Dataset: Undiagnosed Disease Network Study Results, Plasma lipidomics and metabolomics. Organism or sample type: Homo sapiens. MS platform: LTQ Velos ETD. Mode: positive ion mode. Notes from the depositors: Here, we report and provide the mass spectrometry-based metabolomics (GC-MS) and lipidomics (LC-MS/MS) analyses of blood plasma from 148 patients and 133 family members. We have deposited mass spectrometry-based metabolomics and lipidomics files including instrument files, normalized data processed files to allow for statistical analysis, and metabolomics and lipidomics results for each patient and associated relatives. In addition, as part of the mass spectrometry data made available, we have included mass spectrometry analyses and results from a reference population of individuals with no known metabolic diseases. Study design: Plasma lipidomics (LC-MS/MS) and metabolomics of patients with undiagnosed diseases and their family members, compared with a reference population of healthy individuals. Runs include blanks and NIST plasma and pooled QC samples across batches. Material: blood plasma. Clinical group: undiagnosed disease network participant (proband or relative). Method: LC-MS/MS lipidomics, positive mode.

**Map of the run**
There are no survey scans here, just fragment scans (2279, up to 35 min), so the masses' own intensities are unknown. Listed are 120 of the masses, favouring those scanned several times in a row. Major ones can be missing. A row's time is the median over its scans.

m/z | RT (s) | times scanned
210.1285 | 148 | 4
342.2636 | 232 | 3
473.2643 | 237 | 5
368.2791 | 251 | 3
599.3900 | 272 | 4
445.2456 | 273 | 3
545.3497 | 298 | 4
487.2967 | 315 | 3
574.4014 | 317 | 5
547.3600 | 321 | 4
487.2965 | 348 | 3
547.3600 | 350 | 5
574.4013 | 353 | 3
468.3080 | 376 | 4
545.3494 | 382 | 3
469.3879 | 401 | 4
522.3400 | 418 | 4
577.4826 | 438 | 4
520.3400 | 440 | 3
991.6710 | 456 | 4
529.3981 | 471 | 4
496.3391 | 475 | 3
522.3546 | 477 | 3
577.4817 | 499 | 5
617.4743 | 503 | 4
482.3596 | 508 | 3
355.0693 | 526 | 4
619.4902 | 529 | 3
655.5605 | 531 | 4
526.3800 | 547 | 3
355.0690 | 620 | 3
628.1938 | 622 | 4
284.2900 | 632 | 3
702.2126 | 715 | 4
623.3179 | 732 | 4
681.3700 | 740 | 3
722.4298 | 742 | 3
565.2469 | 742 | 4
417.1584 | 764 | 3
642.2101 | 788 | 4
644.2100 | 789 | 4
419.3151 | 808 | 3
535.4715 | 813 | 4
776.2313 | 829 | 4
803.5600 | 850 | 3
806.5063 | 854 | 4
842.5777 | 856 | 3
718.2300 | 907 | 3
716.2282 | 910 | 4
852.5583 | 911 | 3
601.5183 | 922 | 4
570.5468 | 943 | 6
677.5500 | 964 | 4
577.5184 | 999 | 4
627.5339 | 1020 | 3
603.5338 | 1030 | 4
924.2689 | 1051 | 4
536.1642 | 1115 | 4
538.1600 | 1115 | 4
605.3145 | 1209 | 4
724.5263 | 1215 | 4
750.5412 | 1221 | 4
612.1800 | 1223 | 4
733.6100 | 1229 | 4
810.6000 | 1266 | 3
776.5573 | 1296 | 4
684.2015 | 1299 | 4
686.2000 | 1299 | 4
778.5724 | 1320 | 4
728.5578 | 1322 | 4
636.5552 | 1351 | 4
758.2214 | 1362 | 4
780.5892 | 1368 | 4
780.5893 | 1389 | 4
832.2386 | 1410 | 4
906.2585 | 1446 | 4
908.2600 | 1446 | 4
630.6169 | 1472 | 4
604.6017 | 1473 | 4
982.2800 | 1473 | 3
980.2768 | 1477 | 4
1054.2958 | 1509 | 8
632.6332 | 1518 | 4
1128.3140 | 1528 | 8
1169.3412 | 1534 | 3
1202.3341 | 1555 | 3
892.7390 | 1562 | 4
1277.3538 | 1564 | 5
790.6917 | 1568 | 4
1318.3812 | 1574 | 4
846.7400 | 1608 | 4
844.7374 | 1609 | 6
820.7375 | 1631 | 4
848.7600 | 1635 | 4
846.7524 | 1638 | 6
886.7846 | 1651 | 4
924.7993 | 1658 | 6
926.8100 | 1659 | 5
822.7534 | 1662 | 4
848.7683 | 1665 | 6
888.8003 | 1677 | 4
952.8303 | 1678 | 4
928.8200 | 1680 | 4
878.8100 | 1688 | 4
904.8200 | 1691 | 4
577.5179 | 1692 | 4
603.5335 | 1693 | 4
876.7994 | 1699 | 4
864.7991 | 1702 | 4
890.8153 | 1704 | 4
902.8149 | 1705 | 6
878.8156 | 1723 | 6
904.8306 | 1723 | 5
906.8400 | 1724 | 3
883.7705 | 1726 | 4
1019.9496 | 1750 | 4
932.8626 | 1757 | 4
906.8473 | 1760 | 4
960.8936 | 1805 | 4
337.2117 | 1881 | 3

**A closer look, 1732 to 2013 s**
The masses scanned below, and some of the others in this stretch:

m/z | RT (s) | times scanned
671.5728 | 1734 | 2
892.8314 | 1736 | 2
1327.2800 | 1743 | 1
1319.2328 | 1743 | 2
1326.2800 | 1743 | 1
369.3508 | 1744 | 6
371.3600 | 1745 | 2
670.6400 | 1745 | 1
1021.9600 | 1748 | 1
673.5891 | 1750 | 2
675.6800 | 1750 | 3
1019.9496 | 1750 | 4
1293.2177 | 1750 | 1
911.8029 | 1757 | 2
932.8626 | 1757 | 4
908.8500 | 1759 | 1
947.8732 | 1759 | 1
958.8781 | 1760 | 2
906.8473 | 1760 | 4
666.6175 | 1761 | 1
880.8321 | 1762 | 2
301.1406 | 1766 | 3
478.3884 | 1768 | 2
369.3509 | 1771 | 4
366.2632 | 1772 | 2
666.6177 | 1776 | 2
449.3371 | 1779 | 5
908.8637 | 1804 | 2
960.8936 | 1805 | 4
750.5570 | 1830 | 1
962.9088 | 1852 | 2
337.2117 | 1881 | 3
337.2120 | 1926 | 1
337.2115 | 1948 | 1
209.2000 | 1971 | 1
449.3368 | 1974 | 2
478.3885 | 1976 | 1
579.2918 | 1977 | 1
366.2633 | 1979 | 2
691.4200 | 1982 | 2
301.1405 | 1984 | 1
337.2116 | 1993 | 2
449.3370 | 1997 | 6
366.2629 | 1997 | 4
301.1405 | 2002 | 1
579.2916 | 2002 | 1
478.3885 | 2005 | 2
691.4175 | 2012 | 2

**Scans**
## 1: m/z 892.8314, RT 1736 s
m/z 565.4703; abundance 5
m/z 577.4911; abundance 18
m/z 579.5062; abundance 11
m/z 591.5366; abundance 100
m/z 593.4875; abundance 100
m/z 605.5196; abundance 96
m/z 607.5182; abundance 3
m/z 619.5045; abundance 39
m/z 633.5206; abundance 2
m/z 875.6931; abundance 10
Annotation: Composition C56H110NO6+; not identified further. Some main peaks are unassigned, so the spectrum may be mixed.

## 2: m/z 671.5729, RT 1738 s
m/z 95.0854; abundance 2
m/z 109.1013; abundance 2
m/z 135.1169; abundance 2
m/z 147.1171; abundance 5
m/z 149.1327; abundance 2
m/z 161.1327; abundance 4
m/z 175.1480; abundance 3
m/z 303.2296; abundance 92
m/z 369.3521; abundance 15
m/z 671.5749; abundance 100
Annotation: Assigned ions: 369.3521 C27H45+, 303.2296 C18H32NaO2+, 161.1327 C12H17+, 147.1171 C11H15+. A weak lead: CE 18:2, C45H76O2, [M+Na]+. Estimated probability 0.58.

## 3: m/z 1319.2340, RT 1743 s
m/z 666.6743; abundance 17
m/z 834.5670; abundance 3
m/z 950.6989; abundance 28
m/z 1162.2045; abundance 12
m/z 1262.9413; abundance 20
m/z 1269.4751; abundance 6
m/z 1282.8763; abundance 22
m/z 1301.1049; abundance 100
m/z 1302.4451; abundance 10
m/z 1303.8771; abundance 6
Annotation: Best ion formula, uncertain: C90H160NO4+. This ion alone may not settle the call. Some main peaks are unassigned, so the spectrum may be mixed.

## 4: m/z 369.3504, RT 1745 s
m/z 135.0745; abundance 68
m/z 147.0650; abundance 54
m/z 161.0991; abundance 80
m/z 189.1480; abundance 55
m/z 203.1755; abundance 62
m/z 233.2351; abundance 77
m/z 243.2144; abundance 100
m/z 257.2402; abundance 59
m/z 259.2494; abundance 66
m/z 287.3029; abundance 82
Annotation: Best ion formula, uncertain: C27H45+. A better scan would help confirm this. Some main peaks are unassigned, so the spectrum may be mixed.

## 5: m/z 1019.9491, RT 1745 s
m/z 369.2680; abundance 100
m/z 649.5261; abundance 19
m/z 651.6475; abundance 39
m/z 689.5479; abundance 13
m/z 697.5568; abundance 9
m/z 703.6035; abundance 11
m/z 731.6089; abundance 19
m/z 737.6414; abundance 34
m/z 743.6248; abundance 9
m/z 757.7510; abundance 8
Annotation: Best ion formula, uncertain: C72H123O2+. A better scan would help confirm this. Some main peaks are unassigned, so the spectrum may be mixed.

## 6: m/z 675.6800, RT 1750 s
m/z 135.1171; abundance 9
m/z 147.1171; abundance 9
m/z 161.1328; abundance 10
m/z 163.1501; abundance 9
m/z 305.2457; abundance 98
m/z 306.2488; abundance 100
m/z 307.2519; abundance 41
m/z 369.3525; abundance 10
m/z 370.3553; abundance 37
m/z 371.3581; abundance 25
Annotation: Fragments with one fitting formula: 161.1328 C12H17+, 147.1171 C11H15+, 135.1171 C10H15+.

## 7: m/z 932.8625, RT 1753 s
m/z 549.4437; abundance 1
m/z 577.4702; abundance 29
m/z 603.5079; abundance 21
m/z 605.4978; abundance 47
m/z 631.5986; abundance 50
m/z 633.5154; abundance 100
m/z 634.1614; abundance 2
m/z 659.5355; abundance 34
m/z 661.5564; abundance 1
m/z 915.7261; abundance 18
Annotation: Best ion formula, uncertain: C59H114NO6+. Some main peaks are unassigned, so the spectrum may be mixed.

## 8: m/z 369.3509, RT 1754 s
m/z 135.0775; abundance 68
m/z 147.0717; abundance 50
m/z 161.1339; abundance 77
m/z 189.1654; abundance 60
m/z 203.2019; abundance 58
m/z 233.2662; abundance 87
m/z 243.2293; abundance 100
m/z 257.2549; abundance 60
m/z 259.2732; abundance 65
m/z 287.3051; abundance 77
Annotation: Best ion formula, uncertain: C27H45+. A better scan would help confirm this. Some main peaks are unassigned, so the spectrum may be mixed.

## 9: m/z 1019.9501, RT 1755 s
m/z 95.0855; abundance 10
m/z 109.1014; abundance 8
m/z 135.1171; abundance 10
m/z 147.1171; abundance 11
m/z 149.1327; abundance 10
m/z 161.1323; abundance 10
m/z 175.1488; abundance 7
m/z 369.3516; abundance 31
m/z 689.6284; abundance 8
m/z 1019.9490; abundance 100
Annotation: C72H123O2+; most likely C72H122O2 as [M+H]+. No structure assigned. A better scan would help confirm this. Estimated probability 0.71.
Candidates for C72H122O2 [M+H]+, with the chance of each: CC(C)CCCC(C)C1CCC2C3CC=C4CC(CCCCCCCCC=CCCCCCCCC(=O)OC5CCC6(C)C(=CCC7C6CCC6(C)C(C(C)CCCC(C)C)CCC76)C5)CCC4(C)C3CCC12C 0.25; other 0.75

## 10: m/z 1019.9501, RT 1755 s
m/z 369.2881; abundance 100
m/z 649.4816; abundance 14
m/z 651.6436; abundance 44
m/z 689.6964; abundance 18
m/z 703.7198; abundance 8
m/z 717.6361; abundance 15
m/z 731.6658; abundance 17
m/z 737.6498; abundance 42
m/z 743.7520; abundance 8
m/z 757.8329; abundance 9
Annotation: Best ion formula, uncertain: C72H123O2+. A better scan would help confirm this. Some main peaks are unassigned, so the spectrum may be mixed.

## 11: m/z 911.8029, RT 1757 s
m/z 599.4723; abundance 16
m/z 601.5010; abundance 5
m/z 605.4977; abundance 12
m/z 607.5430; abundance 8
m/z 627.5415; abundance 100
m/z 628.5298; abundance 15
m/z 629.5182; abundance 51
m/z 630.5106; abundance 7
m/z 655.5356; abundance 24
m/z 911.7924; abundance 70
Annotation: Composition C57H108NaO6+; not identified further. A better scan would help confirm this. Some main peaks are unassigned, so the spectrum may be mixed.

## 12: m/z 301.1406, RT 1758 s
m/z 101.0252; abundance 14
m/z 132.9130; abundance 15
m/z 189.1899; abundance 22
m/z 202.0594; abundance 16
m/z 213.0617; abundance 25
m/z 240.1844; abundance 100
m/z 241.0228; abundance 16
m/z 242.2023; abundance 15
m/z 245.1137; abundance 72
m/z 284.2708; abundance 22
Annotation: Best ion formula, uncertain: C16H22NaO4+. Some main peaks are unassigned, so the spectrum may be mixed.

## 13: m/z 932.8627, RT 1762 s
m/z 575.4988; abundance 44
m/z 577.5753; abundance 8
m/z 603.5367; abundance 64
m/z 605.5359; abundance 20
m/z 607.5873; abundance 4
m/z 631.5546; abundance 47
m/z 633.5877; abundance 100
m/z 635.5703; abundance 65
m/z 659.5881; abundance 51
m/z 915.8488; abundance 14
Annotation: Composition C59H114NO6+; not identified further.

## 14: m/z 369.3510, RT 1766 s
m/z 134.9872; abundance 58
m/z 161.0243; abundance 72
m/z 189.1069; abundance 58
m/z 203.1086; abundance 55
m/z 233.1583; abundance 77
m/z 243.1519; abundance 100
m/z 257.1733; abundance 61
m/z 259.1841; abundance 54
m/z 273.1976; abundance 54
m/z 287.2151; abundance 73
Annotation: Composition C27H45+; not identified further. A better scan would help confirm this. Some main peaks are unassigned, so the spectrum may be mixed.

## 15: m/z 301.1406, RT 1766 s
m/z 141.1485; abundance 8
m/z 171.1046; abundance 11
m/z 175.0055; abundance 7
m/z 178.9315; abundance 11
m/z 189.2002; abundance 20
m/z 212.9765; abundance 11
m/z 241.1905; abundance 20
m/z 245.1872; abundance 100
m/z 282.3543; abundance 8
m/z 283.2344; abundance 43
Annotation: Best ion formula, uncertain: C16H22NaO4+. A better scan would help confirm this. Some main peaks are unassigned, so the spectrum may be mixed.

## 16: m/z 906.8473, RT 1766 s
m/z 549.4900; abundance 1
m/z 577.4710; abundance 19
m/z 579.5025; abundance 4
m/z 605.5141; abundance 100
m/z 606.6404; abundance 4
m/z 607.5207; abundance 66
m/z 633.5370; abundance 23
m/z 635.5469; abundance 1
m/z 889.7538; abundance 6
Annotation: Best ion formula, uncertain: C57H112NO6+. Some main peaks are unassigned, so the spectrum may be mixed.

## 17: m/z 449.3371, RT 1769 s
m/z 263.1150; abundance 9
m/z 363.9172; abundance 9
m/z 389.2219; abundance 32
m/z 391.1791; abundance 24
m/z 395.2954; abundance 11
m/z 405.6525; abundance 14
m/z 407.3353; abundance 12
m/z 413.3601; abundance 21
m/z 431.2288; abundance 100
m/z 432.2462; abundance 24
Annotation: Best ion formula, uncertain: C26H45N2O4+. A better scan would help confirm this. Some main peaks are unassigned, so the spectrum may be mixed.

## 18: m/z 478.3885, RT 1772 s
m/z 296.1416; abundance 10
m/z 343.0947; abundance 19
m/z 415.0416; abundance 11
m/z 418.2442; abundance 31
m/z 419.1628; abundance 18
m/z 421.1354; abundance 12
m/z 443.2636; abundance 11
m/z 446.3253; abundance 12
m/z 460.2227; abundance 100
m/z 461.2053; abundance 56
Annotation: Best ion formula, uncertain: C29H52NO4+. Some main peaks are unassigned, so the spectrum may be mixed.

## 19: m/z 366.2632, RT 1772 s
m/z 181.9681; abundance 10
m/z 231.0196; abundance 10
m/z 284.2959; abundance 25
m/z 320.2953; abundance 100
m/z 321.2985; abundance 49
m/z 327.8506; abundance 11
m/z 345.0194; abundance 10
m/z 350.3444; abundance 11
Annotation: Best ion formula, uncertain: C21H36NO4+. A better scan would help confirm this.

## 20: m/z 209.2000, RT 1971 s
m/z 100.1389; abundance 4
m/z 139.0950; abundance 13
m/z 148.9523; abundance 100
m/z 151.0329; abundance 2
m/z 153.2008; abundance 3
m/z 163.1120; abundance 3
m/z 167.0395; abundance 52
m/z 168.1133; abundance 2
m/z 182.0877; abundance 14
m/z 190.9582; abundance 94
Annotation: Reads as siloxane background ion. A better scan would help confirm this. Estimated probability 0.93.

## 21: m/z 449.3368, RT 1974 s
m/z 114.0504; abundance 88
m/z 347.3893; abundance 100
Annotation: Composition C26H45N2O4+; not identified further. A better scan would help confirm this.

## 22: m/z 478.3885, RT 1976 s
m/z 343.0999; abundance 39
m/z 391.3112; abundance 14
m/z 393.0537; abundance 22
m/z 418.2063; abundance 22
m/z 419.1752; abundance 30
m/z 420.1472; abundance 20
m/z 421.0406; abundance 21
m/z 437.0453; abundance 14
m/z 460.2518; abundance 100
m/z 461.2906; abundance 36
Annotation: Best ion formula, uncertain: C29H52NO4+. A better scan would help confirm this. Some main peaks are unassigned, so the spectrum may be mixed.

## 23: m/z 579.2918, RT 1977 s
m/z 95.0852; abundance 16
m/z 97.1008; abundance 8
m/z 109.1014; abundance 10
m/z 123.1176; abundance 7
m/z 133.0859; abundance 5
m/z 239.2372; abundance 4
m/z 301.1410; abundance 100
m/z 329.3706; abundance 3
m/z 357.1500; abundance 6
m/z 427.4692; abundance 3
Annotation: Assigned product ions: 301.1410 C16H22NaO4+, 95.0852 C7H11+. Best ion formula, uncertain: C32H44NaO8+. Estimated probability 0.59.

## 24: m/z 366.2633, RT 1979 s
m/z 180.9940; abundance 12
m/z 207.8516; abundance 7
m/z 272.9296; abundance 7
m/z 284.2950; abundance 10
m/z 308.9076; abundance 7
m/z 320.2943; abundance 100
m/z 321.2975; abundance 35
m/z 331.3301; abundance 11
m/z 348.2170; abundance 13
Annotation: Best ion formula, uncertain: C21H36NO4+. A better scan would help confirm this.

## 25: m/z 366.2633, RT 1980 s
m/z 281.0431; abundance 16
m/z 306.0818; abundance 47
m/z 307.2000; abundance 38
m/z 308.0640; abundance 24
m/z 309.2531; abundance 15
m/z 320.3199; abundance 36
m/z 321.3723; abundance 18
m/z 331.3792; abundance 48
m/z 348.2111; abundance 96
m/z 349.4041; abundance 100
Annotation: Best ion formula, uncertain: C21H36NO4+. Some main peaks are unassigned, so the spectrum may be mixed.

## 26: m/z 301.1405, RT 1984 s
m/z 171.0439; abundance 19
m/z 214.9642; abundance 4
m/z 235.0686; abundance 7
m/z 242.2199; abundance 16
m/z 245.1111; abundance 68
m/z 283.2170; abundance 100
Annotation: C16H22NaO4+; most likely C16H22O4 as [M+Na]+. No structure assigned. Some main peaks are unassigned, so the spectrum may be mixed.

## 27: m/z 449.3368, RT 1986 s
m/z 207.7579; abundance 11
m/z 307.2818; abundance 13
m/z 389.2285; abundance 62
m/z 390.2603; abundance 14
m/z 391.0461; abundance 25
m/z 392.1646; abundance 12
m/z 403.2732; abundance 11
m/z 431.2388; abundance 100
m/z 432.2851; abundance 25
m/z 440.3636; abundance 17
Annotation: Composition C26H45N2O4+; not identified further. A better scan would help confirm this. Some main peaks are unassigned, so the spectrum may be mixed.

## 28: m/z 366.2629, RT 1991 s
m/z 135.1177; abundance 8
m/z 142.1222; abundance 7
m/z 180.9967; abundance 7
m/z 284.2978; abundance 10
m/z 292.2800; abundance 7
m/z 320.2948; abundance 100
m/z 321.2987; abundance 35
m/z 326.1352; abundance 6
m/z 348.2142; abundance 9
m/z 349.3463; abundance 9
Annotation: Best ion formula, uncertain: C21H36NO4+. A better scan would help confirm this.

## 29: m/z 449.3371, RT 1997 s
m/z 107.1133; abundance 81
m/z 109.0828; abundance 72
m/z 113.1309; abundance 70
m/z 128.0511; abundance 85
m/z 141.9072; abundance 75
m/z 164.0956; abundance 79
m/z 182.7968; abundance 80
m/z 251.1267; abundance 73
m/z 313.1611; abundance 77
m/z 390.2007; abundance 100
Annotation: Best ion formula, uncertain: C26H45N2O4+. A better scan would help confirm this.

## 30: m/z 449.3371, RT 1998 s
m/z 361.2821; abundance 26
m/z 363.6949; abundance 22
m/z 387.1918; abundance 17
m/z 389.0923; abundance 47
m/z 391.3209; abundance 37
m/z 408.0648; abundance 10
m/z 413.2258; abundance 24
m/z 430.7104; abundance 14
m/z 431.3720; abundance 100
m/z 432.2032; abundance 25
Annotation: Best ion formula, uncertain: C26H45N2O4+. A better scan would help confirm this. Some main peaks are unassigned, so the spectrum may be mixed.

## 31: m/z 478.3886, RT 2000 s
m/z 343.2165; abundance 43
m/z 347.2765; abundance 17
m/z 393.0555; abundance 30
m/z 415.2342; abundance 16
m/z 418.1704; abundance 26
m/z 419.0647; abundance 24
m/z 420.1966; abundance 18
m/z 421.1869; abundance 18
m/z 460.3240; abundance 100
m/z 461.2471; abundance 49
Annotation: Best ion formula, uncertain: C29H52NO4+. Some main peaks are unassigned, so the spectrum may be mixed.

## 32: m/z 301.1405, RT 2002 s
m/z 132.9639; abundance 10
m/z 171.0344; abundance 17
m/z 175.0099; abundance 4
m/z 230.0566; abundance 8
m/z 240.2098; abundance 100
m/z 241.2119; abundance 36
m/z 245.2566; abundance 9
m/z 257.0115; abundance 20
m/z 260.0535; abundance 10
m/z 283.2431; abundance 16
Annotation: Best ion formula, uncertain: C16H22NaO4+. A better scan would help confirm this. Some main peaks are unassigned, so the spectrum may be mixed.

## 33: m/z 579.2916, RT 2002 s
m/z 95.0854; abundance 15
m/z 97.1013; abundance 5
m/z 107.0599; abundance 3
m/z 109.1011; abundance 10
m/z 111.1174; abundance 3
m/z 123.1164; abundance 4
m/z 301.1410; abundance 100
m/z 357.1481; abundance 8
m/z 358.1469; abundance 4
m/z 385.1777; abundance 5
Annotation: Fragment formulas: 301.1410 C16H22NaO4+, 95.0854 C7H11+. Best ion formula, uncertain: C32H44NaO8+. Estimated probability 0.59.

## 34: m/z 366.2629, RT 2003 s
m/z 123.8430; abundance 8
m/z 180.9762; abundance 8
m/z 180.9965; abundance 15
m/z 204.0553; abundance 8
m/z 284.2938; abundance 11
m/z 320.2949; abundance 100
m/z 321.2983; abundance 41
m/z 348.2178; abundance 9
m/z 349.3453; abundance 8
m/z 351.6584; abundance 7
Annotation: Best ion formula, uncertain: C21H36NO4+. A better scan would help confirm this.

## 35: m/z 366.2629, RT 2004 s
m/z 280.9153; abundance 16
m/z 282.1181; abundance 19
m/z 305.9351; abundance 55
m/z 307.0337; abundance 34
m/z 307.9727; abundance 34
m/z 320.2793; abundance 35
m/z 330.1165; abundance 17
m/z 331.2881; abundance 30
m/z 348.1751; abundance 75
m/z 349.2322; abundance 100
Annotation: Best ion formula, uncertain: C21H36NO4+. Some main peaks are unassigned, so the spectrum may be mixed.

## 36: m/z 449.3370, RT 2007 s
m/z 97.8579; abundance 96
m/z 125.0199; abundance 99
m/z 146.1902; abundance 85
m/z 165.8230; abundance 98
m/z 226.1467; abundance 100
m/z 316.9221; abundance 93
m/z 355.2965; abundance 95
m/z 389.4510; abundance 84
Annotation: Best ion formula, uncertain: C26H45N2O4+. A better scan would help confirm this.

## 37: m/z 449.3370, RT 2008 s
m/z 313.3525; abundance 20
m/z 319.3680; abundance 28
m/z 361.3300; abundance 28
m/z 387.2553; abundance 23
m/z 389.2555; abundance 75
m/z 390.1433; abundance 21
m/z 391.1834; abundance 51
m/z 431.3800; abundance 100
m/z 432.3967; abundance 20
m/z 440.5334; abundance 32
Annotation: Best ion formula, uncertain: C26H45N2O4+. A better scan would help confirm this. Some main peaks are unassigned, so the spectrum may be mixed.

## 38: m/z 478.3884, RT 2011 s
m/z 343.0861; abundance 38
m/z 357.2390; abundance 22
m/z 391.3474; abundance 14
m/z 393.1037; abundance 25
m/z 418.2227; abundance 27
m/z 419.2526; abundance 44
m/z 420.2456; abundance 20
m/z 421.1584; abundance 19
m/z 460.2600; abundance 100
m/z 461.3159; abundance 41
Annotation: Best ion formula, uncertain: C29H52NO4+. Some main peaks are unassigned, so the spectrum may be mixed.

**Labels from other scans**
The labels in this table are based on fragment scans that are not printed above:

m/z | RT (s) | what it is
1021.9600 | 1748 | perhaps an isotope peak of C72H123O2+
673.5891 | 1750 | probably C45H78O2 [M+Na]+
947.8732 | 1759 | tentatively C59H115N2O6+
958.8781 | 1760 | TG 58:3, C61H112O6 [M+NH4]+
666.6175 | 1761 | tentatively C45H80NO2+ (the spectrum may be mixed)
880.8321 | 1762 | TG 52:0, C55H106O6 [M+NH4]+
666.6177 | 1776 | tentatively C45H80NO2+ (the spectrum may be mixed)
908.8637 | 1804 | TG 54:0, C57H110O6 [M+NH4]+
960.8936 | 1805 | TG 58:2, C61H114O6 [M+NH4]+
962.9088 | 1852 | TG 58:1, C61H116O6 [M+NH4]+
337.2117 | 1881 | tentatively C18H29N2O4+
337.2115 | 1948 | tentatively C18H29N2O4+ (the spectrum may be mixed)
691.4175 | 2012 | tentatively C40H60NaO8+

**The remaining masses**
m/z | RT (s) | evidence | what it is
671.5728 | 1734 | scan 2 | tentatively CE 18:2, C45H76O2 [M+Na]+
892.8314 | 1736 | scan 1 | probably C56H110NO6+ (the spectrum may be mixed)
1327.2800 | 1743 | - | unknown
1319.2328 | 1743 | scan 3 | tentatively C90H160NO4+ (the spectrum may be mixed)
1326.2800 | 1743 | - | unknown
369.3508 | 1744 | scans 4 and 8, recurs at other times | tentatively C27H45+ (the spectrum may be mixed) (perhaps background, or a peak's tail)
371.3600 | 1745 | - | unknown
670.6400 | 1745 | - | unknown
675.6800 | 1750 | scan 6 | unknown
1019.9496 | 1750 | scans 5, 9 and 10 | probably C72H122O2 [M+H]+
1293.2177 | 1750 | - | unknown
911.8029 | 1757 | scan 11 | probably C57H108NaO6+ (the spectrum may be mixed)
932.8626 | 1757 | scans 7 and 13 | tentatively C59H114NO6+ (the spectrum may be mixed)
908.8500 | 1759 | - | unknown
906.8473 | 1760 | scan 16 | tentatively C57H112NO6+ (the spectrum may be mixed)
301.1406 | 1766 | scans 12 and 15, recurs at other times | tentatively C16H22NaO4+ (the spectrum may be mixed) (perhaps background, or a peak's tail)
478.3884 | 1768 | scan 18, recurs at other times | tentatively C29H52NO4+ (the spectrum may be mixed) (perhaps background, or a peak's tail)
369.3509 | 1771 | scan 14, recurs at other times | probably C27H45+ (the spectrum may be mixed) (perhaps background, or a peak's tail)
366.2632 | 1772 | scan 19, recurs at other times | tentatively C21H36NO4+ (perhaps background, or a peak's tail)
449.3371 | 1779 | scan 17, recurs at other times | tentatively C26H45N2O4+ (the spectrum may be mixed) (perhaps background, or a peak's tail)
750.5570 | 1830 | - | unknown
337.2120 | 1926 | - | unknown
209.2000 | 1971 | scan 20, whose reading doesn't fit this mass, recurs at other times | unknown (perhaps background, or a peak's tail)
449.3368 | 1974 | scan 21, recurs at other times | probably C26H45N2O4+ (perhaps background, or a peak's tail)
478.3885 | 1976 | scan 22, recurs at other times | tentatively C29H52NO4+ (the spectrum may be mixed) (perhaps background, or a peak's tail)
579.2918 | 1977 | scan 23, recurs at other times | tentatively C32H44NaO8+ (perhaps background, or a peak's tail)
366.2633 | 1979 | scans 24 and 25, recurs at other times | tentatively C21H36NO4+ (perhaps background, or a peak's tail)
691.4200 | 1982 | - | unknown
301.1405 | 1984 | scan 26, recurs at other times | probably C16H22O4 [M+Na]+ (the spectrum may be mixed) (perhaps background, or a peak's tail)
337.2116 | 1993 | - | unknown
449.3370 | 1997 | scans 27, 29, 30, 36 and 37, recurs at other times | probably C26H45N2O4+ (the spectrum may be mixed) (perhaps background, or a peak's tail)
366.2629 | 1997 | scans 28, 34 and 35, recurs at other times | tentatively C21H36NO4+ (perhaps background, or a peak's tail)
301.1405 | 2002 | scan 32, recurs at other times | tentatively C16H22NaO4+ (the spectrum may be mixed) (perhaps background, or a peak's tail)
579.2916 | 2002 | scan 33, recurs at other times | tentatively C32H44NaO8+ (perhaps background, or a peak's tail)
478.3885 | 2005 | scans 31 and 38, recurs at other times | tentatively C29H52NO4+ (the spectrum may be mixed) (perhaps background, or a peak's tail)